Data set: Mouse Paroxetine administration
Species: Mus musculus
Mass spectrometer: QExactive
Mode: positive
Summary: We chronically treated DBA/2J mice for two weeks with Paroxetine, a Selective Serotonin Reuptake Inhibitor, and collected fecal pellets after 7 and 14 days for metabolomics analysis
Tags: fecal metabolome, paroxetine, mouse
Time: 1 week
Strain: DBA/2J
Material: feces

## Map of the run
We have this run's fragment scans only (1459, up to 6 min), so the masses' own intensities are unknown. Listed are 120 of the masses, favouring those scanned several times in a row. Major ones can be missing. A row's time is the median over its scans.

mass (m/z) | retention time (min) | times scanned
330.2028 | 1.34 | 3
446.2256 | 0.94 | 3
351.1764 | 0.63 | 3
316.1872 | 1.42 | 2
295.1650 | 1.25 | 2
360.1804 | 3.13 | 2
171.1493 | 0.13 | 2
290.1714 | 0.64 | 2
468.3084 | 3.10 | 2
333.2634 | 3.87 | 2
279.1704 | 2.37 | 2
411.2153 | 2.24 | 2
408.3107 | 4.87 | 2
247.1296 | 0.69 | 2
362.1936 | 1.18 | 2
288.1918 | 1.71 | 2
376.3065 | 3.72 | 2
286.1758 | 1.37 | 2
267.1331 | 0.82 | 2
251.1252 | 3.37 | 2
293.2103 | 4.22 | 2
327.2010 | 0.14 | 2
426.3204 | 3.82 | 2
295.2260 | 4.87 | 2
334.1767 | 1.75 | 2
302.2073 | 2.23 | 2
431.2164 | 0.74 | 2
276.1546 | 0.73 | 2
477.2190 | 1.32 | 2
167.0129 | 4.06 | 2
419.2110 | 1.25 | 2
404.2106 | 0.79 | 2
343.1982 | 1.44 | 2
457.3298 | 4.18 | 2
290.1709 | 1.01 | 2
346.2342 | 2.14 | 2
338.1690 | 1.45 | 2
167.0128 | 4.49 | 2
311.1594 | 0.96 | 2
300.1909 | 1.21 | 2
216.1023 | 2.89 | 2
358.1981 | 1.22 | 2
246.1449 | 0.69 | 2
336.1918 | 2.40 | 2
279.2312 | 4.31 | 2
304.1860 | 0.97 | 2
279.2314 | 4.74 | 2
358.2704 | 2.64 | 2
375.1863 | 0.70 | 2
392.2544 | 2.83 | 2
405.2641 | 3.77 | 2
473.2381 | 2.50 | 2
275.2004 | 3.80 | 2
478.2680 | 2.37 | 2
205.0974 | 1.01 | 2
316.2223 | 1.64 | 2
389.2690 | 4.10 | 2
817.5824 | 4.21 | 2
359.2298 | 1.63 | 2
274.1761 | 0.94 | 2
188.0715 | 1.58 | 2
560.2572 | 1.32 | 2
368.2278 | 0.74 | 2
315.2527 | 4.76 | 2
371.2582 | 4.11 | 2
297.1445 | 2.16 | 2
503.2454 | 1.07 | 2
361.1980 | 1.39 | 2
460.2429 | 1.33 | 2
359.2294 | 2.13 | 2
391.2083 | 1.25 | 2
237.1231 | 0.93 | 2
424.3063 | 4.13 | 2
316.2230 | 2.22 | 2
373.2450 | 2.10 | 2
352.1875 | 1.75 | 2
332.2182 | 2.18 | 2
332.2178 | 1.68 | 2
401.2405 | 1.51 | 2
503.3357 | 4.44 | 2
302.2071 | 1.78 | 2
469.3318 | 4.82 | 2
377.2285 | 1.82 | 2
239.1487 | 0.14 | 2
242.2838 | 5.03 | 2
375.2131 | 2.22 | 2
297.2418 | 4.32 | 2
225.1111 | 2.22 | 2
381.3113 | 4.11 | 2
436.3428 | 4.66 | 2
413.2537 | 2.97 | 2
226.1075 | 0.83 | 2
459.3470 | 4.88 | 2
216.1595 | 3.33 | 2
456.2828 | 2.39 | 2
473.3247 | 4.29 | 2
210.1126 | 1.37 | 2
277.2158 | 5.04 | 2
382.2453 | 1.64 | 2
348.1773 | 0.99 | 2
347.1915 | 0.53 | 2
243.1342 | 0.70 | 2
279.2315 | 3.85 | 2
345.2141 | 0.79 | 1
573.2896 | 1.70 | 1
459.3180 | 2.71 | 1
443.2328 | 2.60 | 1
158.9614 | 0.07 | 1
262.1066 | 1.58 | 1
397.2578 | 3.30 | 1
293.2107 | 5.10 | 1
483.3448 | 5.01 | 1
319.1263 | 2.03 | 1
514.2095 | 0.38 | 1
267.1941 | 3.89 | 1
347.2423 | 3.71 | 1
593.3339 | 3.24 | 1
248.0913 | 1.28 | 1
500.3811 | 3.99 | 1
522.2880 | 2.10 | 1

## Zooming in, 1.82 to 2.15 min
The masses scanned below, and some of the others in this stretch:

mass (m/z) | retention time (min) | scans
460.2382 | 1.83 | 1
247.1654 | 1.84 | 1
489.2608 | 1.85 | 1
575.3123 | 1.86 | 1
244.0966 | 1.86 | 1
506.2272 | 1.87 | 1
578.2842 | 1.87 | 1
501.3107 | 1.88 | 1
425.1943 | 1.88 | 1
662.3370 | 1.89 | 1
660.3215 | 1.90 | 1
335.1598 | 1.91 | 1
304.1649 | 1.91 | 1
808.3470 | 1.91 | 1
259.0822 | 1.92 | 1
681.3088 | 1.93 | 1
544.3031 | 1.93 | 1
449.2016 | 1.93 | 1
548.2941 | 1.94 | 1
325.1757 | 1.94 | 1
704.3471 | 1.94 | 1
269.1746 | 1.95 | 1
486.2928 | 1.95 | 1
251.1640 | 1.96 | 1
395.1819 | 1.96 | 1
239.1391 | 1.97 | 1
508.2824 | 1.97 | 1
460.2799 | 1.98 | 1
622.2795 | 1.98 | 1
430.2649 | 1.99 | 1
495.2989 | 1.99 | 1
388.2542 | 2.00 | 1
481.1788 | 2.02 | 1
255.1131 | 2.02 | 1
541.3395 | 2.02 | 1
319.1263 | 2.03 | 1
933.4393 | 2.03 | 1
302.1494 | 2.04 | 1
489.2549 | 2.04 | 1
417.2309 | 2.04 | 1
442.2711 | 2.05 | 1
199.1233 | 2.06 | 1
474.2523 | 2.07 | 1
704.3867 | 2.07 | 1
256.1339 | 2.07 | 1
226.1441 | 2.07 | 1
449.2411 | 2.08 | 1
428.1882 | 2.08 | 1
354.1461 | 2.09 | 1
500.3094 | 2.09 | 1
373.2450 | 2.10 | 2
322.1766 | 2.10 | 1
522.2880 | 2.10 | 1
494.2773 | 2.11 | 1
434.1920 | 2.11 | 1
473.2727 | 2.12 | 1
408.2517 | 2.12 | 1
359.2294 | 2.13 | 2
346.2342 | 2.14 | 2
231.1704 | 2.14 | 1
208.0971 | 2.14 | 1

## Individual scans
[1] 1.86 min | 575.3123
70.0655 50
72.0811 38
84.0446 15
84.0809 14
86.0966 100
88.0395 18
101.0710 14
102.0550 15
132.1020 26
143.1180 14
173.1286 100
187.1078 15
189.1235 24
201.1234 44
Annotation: Fragments with one fitting formula: 102.0550 C4H8NO2+, 101.0710 C4H9N2O+, 88.0395 C3H6NO2+, 86.0966 C5H12N+, 84.0809 C5H10N+, 84.0446 C4H6NO+, 72.0811 C4H10N+, 70.0655 C4H8N+. Often a marker: 86.0966 (leucine or isoleucine immonium), 70.0655 (proline immonium); isomers are possible. No formula scored well. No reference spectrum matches.

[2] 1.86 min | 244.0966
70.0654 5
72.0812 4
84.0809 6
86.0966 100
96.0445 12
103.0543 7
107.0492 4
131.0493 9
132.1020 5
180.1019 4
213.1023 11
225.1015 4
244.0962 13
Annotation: Ion formula probably C14H14NO3+.

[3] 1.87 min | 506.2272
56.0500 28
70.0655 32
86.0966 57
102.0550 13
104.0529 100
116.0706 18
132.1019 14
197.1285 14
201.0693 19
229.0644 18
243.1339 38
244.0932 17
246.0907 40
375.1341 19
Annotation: Likely formula C20H35N5O8S ([M+H]+, ion C20H36N5O8S+).
Possible structures for C20H35N5O8S [M+H]+ (probability):
  CCC(C)C(NC(=O)C(CCC(=O)O)NC(=O)C(CC(N)=O)NC(=O)C(N)CCSC)C(=O)O (in silico), p=0.09
  CSCCC(N)C(=O)NC(CC(N)=O)C(=O)NC(CCC(=O)O)C(=O)NC(CC(C)C)C(=O)O (in silico), p=0.06
  not listed, p=0.85
Assigned peaks:
  375.1341: C14H23N4O6S+ loss of C6H13NO2
  244.0932: C9H14N3O5+
  243.1339: C11H19N2O4+
  197.1285: C10H17N2O2+
  132.1019: C6H14NO2+
  116.0706: C5H10NO2+
  104.0529: C4H10NS+
  102.0550: C4H8NO2+
  86.0966: C5H12N+
  70.0655: C4H8N+
  56.0500: C3H6N+

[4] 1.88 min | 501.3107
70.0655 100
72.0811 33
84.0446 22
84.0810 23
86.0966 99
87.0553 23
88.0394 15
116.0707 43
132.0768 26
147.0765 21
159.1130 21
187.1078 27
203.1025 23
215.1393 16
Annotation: Fragments with one fitting formula: 147.0765 C5H11N2O3+, 116.0707 C5H10NO2+, 88.0394 C3H6NO2+, 87.0553 C3H7N2O+, 86.0966 C5H12N+, 84.0810 C5H10N+, 84.0446 C4H6NO+, 72.0811 C4H10N+, 70.0655 C4H8N+. Often a marker: 84.0810 (lysine or pipecolate immonium), 84.0446 (glutamate or glutamine fragment), 70.0655 (proline immonium); isomers are possible. No formula scored well. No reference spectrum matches.

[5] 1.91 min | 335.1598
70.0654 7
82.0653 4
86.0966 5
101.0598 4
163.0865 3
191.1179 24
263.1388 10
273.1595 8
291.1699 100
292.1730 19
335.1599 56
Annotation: The ion is C17H23N2O5+. Another ion of the same compound would help confirm this.
Assigned peaks:
  335.1599: precursor
  291.1699: C16H23N2O3+ loss of CO2
  273.1595: C16H21N2O2+ loss of CH2O3
  263.1388: C14H19N2O3+ loss of C3H4O2
  191.1179: C11H15N2O+ loss of C6H8O4
  86.0966: C5H12N+
  70.0654: C4H8N+

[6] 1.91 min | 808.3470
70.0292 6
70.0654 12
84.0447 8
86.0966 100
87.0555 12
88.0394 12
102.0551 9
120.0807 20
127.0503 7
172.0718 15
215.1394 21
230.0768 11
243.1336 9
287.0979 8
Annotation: Ion formula probably C34H50N9O14+.
Assigned peaks:
  243.1336: C11H19N2O4+
  230.0768: C8H12N3O5+
  215.1394: C10H19N2O3+
  172.0718: C6H10N3O3+
  127.0503: C5H7N2O2+
  120.0807: C8H10N+
  102.0551: C4H8NO2+
  88.0394: C3H6NO2+
  87.0555: C3H7N2O+
  86.0966: C5H12N+
  84.0447: C4H6NO+
  70.0654: C4H8N+
  70.0292: C3H4NO+

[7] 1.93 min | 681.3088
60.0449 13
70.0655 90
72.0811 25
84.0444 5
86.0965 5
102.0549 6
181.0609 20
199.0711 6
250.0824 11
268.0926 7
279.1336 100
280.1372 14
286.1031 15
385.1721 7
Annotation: Likely formula C30H44N6O12 ([M+H]+, ion C30H45N6O12+). Class: Polypeptides.
Possible structures for C30H44N6O12 [M+H]+ (probability):
  CC(C)C(NC(=O)C(CO)NC(=O)C(CO)NC(=O)C(N)CCC(=O)O)C(=O)N1CCCC1C(=O)NC(Cc1ccc(O)cc1)C(=O)O (in silico), p=0.19
  not listed, p=0.81
Assigned peaks:
  286.1031: C11H16N3O6+
  279.1336: C14H19N2O4+
  268.0926: C11H14N3O5+
  250.0824: C11H12N3O4+
  199.0711: C8H11N2O4+
  181.0609: C8H9N2O3+
  102.0549: C4H8NO2+
  86.0965: C5H12N+
  84.0444: C4H6NO+
  72.0811: C4H10N+
  70.0655: C4H8N+
  60.0449: C2H6NO+

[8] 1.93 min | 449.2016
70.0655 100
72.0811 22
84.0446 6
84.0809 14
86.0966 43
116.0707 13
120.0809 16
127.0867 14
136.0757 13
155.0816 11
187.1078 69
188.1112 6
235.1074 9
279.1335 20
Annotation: Likely formula C21H28N4O7 ([M+H]+, ion C21H29N4O7+). Class: Polypeptides.
Possible structures for C21H28N4O7 [M+H]+ (probability):
  CC(NC(=O)C1CCCN1C(=O)C(Cc1ccccc1)NC(=O)C(N)CC(=O)O)C(=O)O (in silico), p=0.12
  not listed, p=0.88
Assigned peaks:
  279.1335: C14H19N2O4+ loss of C7H10N2O3
  235.1074: C12H15N2O3+
  187.1078: C8H15N2O3+
  155.0816: C7H11N2O2+
  136.0757: C8H10NO+
  127.0867: C6H11N2O+
  120.0809: C8H10N+
  116.0707: C5H10NO2+
  86.0966: C5H12N+
  84.0809: C5H10N+
  84.0446: C4H6NO+
  72.0811: C4H10N+
  70.0655: C4H8N+

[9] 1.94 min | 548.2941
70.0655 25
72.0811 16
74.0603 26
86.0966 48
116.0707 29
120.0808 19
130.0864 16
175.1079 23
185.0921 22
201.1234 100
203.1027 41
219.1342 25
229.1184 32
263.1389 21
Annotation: Likely formula C23H41N5O10 ([M+H]+, ion C23H42N5O10+). Class: Carboxylic acids and derivatives.
Assigned peaks:
  263.1389: C14H19N2O3+
  229.1184: C10H17N2O4+
  219.1342: C9H19N2O4+
  203.1027: C8H15N2O4+
  201.1234: C9H17N2O3+
  185.0921: C8H13N2O3+
  175.1079: C7H15N2O3+
  130.0864: C6H12NO2+
  120.0808: C8H10N+
  116.0707: C5H10NO2+
  86.0966: C5H12N+
  74.0603: C3H8NO+
  72.0811: C4H10N+
  70.0655: C4H8N+

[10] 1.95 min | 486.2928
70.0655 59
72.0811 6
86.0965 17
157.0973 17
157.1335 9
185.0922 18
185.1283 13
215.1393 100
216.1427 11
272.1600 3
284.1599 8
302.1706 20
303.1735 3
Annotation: Likely formula C22H39N5O7 ([M+H]+, ion C22H40N5O7+).
Possible structures for C22H39N5O7 [M+H]+ (probability):
  CC(C)CC(NC(=O)C(C)N)C(=O)NC(CO)C(=O)N1CCCC1C(=O)NC(C(=O)O)C(C)C (in silico), p=0.06
  CC(C)CC(N)C(=O)NC(C)C(=O)NC(CO)C(=O)N1CCCC1C(=O)NC(C(=O)O)C(C)C (in silico), p=0.06
  not listed, p=0.88
Assigned peaks:
  302.1706: C13H24N3O5+ loss of C9H16N2O2
  284.1599: C13H22N3O4+
  215.1393: C10H19N2O3+
  185.1283: C9H17N2O2+
  185.0922: C8H13N2O3+
  157.1335: C8H17N2O+
  157.0973: C7H13N2O2+
  86.0965: C5H12N+
  72.0811: C4H10N+
  70.0655: C4H8N+

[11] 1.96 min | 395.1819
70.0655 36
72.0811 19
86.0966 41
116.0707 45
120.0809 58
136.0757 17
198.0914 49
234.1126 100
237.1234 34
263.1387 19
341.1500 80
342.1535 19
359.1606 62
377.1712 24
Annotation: Likely formula C19H26N2O7 ([M+H]+, ion C19H27N2O7+).
Assigned peaks:
  377.1712: C19H25N2O6+ loss of H2O
  359.1606: C19H23N2O5+ loss of 2 H2O
  341.1500: C19H21N2O4+ loss of 3 H2O
  263.1387: C14H19N2O3+ loss of C5H8O4
  237.1234: C12H17N2O3+ loss of C7H10O4
  234.1126: C13H16NO3+ loss of C6H11NO4
  198.0914: C13H12NO+ loss of C6H15NO6
  136.0757: C8H10NO+
  120.0809: C8H10N+
  116.0707: C5H10NO2+
  86.0966: C5H12N+
  72.0811: C4H10N+
  70.0655: C4H8N+

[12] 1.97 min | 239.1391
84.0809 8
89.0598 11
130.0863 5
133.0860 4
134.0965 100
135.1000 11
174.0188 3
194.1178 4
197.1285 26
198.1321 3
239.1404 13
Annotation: Likely formula C12H18N2O3 ([M+H]+, ion C12H19N2O3+).
Possible structures for C12H18N2O3 [M+H]+ (probability):
  CC(=O)NC(CCCCn1cccc1)C(=O)O (in silico), p=0.13
  CC(=O)c1cccn1CCCCC(N)C(=O)O (in silico), p=0.06
  not listed, p=0.81
Assigned peaks:
  239.1404: precursor
  197.1285: C10H17N2O2+ loss of C2H2O
  134.0965: C9H12N+ loss of C3H7NO3
  130.0863: C6H12NO2+ loss of C6H7NO
  84.0809: C5H10N+ loss of C7H9NO3

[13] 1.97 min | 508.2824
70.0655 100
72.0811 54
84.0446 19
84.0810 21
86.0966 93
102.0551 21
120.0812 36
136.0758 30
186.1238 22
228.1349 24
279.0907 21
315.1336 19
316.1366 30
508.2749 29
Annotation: Fragments with one fitting formula: 120.0812 C8H10N+, 102.0551 C4H8NO2+, 86.0966 C5H12N+, 84.0810 C5H10N+, 84.0446 C4H6NO+, 72.0811 C4H10N+, 70.0655 C4H8N+. Often a marker: 120.0812 (phenylalanine immonium), 86.0966 (leucine or isoleucine immonium), 84.0810 (lysine or pipecolate immonium); isomers are possible. No formula scored well. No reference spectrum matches.

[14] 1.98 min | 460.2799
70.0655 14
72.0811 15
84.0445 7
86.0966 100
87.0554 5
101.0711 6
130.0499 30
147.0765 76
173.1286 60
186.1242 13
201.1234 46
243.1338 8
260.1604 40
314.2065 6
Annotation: Likely formula C20H37N5O7 ([M+H]+, ion C20H38N5O7+).
Assigned peaks:
  314.2065: C15H28N3O4+ loss of C5H10N2O3
  260.1604: C11H22N3O4+
  243.1338: C11H19N2O4+
  201.1234: C9H17N2O3+
  186.1242: C8H16N3O2+
  173.1286: C8H17N2O2+
  147.0765: C5H11N2O3+
  130.0499: C5H8NO3+
  101.0711: C4H9N2O+
  87.0554: C3H7N2O+
  86.0966: C5H12N+
  84.0445: C4H6NO+
  72.0811: C4H10N+
  70.0655: C4H8N+

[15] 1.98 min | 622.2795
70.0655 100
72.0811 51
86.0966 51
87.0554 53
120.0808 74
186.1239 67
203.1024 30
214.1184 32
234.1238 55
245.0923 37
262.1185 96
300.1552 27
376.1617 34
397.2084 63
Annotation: Fragments with one fitting formula: 120.0808 C8H10N+, 87.0554 C3H7N2O+, 86.0966 C5H12N+, 72.0811 C4H10N+, 70.0655 C4H8N+. Often a marker: 120.0808 (phenylalanine immonium), 86.0966 (leucine or isoleucine immonium), 70.0655 (proline immonium); isomers are possible. No formula scored well. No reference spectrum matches.

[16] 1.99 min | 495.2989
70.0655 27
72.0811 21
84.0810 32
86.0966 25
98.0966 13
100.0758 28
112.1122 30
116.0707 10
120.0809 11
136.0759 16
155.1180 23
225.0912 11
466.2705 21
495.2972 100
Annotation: Likely formula C28H38N4O4 ([M+H]+, ion C28H39N4O4+).
Possible structures for C28H38N4O4 [M+H]+ (probability):
  O=C1CC2NCCCNCCCCN(CCCN1)C(=O)CCc1ccc(O)c(c1)Oc1ccc2cc1 (in silico), p=0.17
  O=C1CC2NCCCNCCCCN(CCCN1)C(=O)C(Cc1ccc(O)cc1)c1cc2ccc1O (in silico), p=0.03
  not listed, p=0.80
Assigned peaks:
  495.2972: precursor
  466.2705: C27H36N3O4+ loss of CH3N
  225.0912: C15H13O2+
  155.1180: C8H15N2O+
  136.0759: C8H10NO+
  120.0809: C8H10N+
  116.0707: C5H10NO2+
  112.1122: C7H14N+
  100.0758: C5H10NO+
  98.0966: C6H12N+
  86.0966: C5H12N+
  84.0810: C5H10N+
  72.0811: C4H10N+
  70.0655: C4H8N+

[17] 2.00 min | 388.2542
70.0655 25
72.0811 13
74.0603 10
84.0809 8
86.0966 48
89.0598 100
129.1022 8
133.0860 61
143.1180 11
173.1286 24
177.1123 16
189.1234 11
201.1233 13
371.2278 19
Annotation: The ion is C16H38NO9+.
Assigned peaks:
  371.2278: C16H35O9+ loss of NH3
  177.1123: C8H17O4+
  133.0860: C6H13O3+
  89.0598: C4H9O2+

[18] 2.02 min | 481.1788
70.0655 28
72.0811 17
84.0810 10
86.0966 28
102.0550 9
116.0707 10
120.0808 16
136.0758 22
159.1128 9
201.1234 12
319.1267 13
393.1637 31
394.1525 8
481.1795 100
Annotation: Ion formula probably C20H30N2NaO10+.
Assigned peaks:
  481.1795: precursor
  319.1267: C14H20N2NaO5+ loss of C6H10O5
  201.1234: C9H17N2O3+
  159.1128: C7H15N2O2+
  136.0758: C8H10NO+
  120.0808: C8H10N+
  116.0707: C5H10NO2+
  102.0550: C4H8NO2+
  86.0966: C5H12N+
  84.0810: C5H10N+
  72.0811: C4H10N+
  70.0655: C4H8N+

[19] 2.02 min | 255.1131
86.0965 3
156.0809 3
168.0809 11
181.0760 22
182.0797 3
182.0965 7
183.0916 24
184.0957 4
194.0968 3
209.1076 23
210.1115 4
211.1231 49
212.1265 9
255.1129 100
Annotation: Likely formula C15H14N2O2 ([M+H]+, ion C15H15N2O2+).
Assigned peaks:
  255.1129: precursor
  211.1231: C14H15N2+ loss of CO2
  209.1076: C14H13N2+ loss of CH2O2
  194.0968: C14H12N+ loss of CH3NO2
  183.0916: C12H11N2+ loss of C3H4O2
  182.0965: C13H12N+ loss of C2H3NO2
  181.0760: C12H9N2+ loss of C3H6O2
  168.0809: C12H10N+ loss of C3H5NO2
  156.0809: C11H10N+ loss of C4H5NO2

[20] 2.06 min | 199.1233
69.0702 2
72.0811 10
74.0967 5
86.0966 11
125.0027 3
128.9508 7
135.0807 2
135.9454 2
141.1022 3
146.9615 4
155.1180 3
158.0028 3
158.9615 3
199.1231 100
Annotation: Fragments with one fitting formula: 74.0967 C4H12N+, 69.0702 C5H9+. No formula scored well. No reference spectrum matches.

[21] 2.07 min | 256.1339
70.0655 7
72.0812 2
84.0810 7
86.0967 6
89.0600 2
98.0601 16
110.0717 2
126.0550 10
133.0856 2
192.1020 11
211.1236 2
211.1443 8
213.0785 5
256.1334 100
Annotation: Fragments with one fitting formula: 89.0600 C4H9O2+, 86.0967 C5H12N+, 84.0810 C5H10N+, 72.0812 C4H10N+, 70.0655 C4H8N+. Often a marker: 86.0967 (leucine or isoleucine immonium), 84.0810 (lysine or pipecolate immonium), 70.0655 (proline immonium); isomers are possible. No formula scored well. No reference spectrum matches.

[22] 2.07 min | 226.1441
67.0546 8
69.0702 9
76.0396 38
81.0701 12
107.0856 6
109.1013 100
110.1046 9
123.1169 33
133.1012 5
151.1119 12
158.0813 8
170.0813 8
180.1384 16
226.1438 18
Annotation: The ion is C12H20NO3+.
Assigned peaks:
  226.1438: precursor
  180.1384: C11H18NO+ loss of CH2O2
  170.0813: C8H12NO3+ loss of C4H8
  158.0813: C7H12NO3+ loss of C5H8
  151.1119: C10H15O+ loss of C2H5NO2
  133.1012: C10H13+ loss of C2H7NO3
  123.1169: C9H15+ loss of C3H5NO3
  109.1013: C8H13+ loss of C4H7NO3
  107.0856: C8H11+ loss of C4H9NO3
  81.0701: C6H9+ loss of C6H11NO3
  76.0396: C2H6NO2+ loss of C10H14O
  69.0702: C5H9+ loss of C7H11NO3
  67.0546: C5H7+ loss of C7H13NO3

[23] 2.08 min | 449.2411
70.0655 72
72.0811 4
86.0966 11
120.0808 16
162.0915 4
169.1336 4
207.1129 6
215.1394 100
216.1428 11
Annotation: Likely formula C22H32N4O6 ([M+H]+, ion C22H33N4O6+).
Possible structures for C22H32N4O6 [M+H]+ (probability):
  CC(C)C(NC(=O)C1CCCN1C(=O)C(CO)NC(=O)C(N)Cc1ccccc1)C(=O)O (in silico), p=0.17
  CC(C)C(NC(=O)C1CCCN1C(=O)C(Cc1ccccc1)NC(=O)C(N)CO)C(=O)O (in silico), p=0.03
  not listed, p=0.80
Assigned peaks:
  215.1394: C10H19N2O3+
  207.1129: C11H15N2O2+
  162.0915: C10H12NO+
  120.0808: C8H10N+
  86.0966: C5H12N+
  72.0811: C4H10N+
  70.0655: C4H8N+

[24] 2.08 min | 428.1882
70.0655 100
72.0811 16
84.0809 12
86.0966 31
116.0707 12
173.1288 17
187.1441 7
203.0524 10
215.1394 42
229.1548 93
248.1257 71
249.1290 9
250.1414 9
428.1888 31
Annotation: Likely formula C18H31NO9 ([M+Na]+, ion C18H31NNaO9+). A better scan would help confirm this.
Assigned peaks:
  428.1888: precursor
  250.1414: C12H21NNaO3+ loss of C6H10O6
  248.1257: C12H19NNaO3+ loss of C6H12O6
  203.0524: C6H12NaO6+
  116.0707: C5H10NO2+
  86.0966: C5H12N+
  84.0809: C5H10N+
  72.0811: C4H10N+
  70.0655: C4H8N+

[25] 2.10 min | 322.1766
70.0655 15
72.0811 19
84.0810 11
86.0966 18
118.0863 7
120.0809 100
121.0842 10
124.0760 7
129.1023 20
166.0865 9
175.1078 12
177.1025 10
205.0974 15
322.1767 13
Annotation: Likely formula C16H23N3O4 ([M+H]+, ion C16H24N3O4+).
Assigned peaks:
  322.1767: precursor
  205.0974: C11H13N2O2+ loss of C5H11NO2
  177.1025: C10H13N2O+ loss of C6H11NO3
  175.1078: C7H15N2O3+ loss of C9H9NO
  166.0865: C9H12NO2+ loss of C7H12N2O2
  129.1023: C6H13N2O+ loss of C10H11NO3
  124.0760: C7H10NO+ loss of C9H14N2O3
  120.0809: C8H10N+
  118.0863: C5H12NO2+
  86.0966: C5H12N+
  84.0810: C5H10N+
  72.0811: C4H10N+
  70.0655: C4H8N+

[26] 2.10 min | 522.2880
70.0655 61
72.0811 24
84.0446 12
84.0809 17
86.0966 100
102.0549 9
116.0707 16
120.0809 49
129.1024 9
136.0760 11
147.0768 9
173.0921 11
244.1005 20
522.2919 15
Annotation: Likely formula C23H41N5O7 ([M+Na]+, ion C23H41N5NaO7+). Another ion of the same compound would help confirm this.
Assigned peaks:
  522.2919: precursor
  244.1005: C6H15N5NaO4+
  173.0921: C7H13N2O3+
  147.0768: C5H11N2O3+
  136.0760: C8H10NO+
  129.1024: C6H13N2O+
  120.0809: C8H10N+
  116.0707: C5H10NO2+
  102.0549: C4H8NO2+
  86.0966: C5H12N+
  84.0809: C5H10N+
  84.0446: C4H6NO+
  72.0811: C4H10N+
  70.0655: C4H8N+

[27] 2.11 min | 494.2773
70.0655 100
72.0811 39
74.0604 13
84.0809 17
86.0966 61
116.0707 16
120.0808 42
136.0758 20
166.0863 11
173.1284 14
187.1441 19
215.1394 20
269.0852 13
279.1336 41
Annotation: Fragments with one fitting formula: 120.0808 C8H10N+, 116.0707 C5H10NO2+, 86.0966 C5H12N+, 84.0809 C5H10N+, 74.0604 C3H8NO+, 72.0811 C4H10N+, 70.0655 C4H8N+. Often a marker: 120.0808 (phenylalanine immonium), 86.0966 (leucine or isoleucine immonium), 84.0809 (lysine or pipecolate immonium); isomers are possible. No formula scored well. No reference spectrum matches.

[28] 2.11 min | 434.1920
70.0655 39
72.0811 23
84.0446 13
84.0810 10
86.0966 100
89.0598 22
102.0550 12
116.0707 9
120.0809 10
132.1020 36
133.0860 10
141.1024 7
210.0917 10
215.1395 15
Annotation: Ion formula probably C21H28N3O7+.
Assigned peaks:
  215.1395: C10H19N2O3+
  210.0917: C14H12NO+
  141.1024: C7H13N2O+
  133.0860: C6H13O3+
  132.1020: C6H14NO2+
  120.0809: C8H10N+
  116.0707: C5H10NO2+
  102.0550: C4H8NO2+
  89.0598: C4H9O2+
  86.0966: C5H12N+
  84.0810: C5H10N+
  84.0446: C4H6NO+
  72.0811: C4H10N+
  70.0655: C4H8N+

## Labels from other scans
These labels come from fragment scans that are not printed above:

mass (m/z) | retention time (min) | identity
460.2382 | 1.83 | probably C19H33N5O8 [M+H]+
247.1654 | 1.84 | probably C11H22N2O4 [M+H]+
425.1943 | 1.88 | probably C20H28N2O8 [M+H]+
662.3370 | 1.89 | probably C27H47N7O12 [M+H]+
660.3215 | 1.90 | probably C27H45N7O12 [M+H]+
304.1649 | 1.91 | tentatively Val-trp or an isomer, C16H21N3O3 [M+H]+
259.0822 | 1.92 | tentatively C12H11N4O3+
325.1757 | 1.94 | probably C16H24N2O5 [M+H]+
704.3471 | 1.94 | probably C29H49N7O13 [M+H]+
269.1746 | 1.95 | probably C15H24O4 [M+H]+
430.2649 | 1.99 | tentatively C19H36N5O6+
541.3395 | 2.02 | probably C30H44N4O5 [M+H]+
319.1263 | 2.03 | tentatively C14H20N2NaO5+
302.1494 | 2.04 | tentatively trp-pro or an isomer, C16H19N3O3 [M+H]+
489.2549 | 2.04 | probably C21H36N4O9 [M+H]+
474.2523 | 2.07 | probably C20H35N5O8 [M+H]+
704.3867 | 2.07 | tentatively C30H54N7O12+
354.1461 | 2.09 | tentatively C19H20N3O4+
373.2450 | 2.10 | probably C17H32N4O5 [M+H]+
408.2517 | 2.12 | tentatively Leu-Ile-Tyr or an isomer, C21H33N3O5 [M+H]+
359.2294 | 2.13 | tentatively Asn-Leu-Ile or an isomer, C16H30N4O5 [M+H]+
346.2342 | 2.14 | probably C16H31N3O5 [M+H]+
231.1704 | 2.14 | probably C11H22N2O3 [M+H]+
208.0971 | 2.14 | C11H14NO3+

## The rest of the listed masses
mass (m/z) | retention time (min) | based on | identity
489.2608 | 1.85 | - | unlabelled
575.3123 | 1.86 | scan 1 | unlabelled
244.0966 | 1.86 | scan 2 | tentatively C14H14NO3+
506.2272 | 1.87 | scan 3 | probably C20H35N5O8S [M+H]+
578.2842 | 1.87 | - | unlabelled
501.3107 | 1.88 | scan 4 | unlabelled
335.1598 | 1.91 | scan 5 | probably C17H23N2O5+
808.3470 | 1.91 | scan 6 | tentatively C34H50N9O14+
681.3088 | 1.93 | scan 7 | probably C30H44N6O12 [M+H]+
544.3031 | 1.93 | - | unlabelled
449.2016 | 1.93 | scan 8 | probably C21H28N4O7 [M+H]+
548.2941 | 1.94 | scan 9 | probably C23H41N5O10 [M+H]+
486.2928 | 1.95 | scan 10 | probably C22H39N5O7 [M+H]+
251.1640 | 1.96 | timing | probably [M+H-H2O]+ of the molecule that gives 269.1746 (C15H24O4)
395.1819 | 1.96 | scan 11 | probably C19H26N2O7 [M+H]+
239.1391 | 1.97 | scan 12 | probably C12H18N2O3 [M+H]+
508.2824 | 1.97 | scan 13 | unlabelled
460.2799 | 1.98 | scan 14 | probably C20H37N5O7 [M+H]+
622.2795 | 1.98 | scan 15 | unlabelled
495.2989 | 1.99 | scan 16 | probably C28H38N4O4 [M+H]+
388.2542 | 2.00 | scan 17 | C16H38NO9+
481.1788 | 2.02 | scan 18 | tentatively C20H30N2NaO10+
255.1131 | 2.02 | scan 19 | probably C15H14N2O2 [M+H]+
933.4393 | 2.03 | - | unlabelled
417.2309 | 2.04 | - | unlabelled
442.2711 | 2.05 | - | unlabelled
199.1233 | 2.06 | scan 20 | unlabelled
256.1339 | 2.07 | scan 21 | unlabelled
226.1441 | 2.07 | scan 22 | C12H20NO3+
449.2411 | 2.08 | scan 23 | probably C22H32N4O6 [M+H]+
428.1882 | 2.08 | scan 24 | probably C18H31NO9 [M+Na]+
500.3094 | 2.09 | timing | probably [M+H]+ of the molecule that gives 522.2880 (C23H41N5O7)
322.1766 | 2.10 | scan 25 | probably C16H23N3O4 [M+H]+
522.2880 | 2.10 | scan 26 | probably C23H41N5O7 [M+Na]+
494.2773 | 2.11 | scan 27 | unlabelled
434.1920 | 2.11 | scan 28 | tentatively C21H28N3O7+
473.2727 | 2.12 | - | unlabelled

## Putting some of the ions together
- At 1.95 min, 2 masses probably come from one molecule, C15H24O4: 269.1746 [M+H]+ and 251.1640 [M+H-H2O]+.
- At 2.10 min, 2 masses probably come from one molecule, C23H41N5O7: 522.2880 [M+Na]+ and 500.3094 [M+H]+.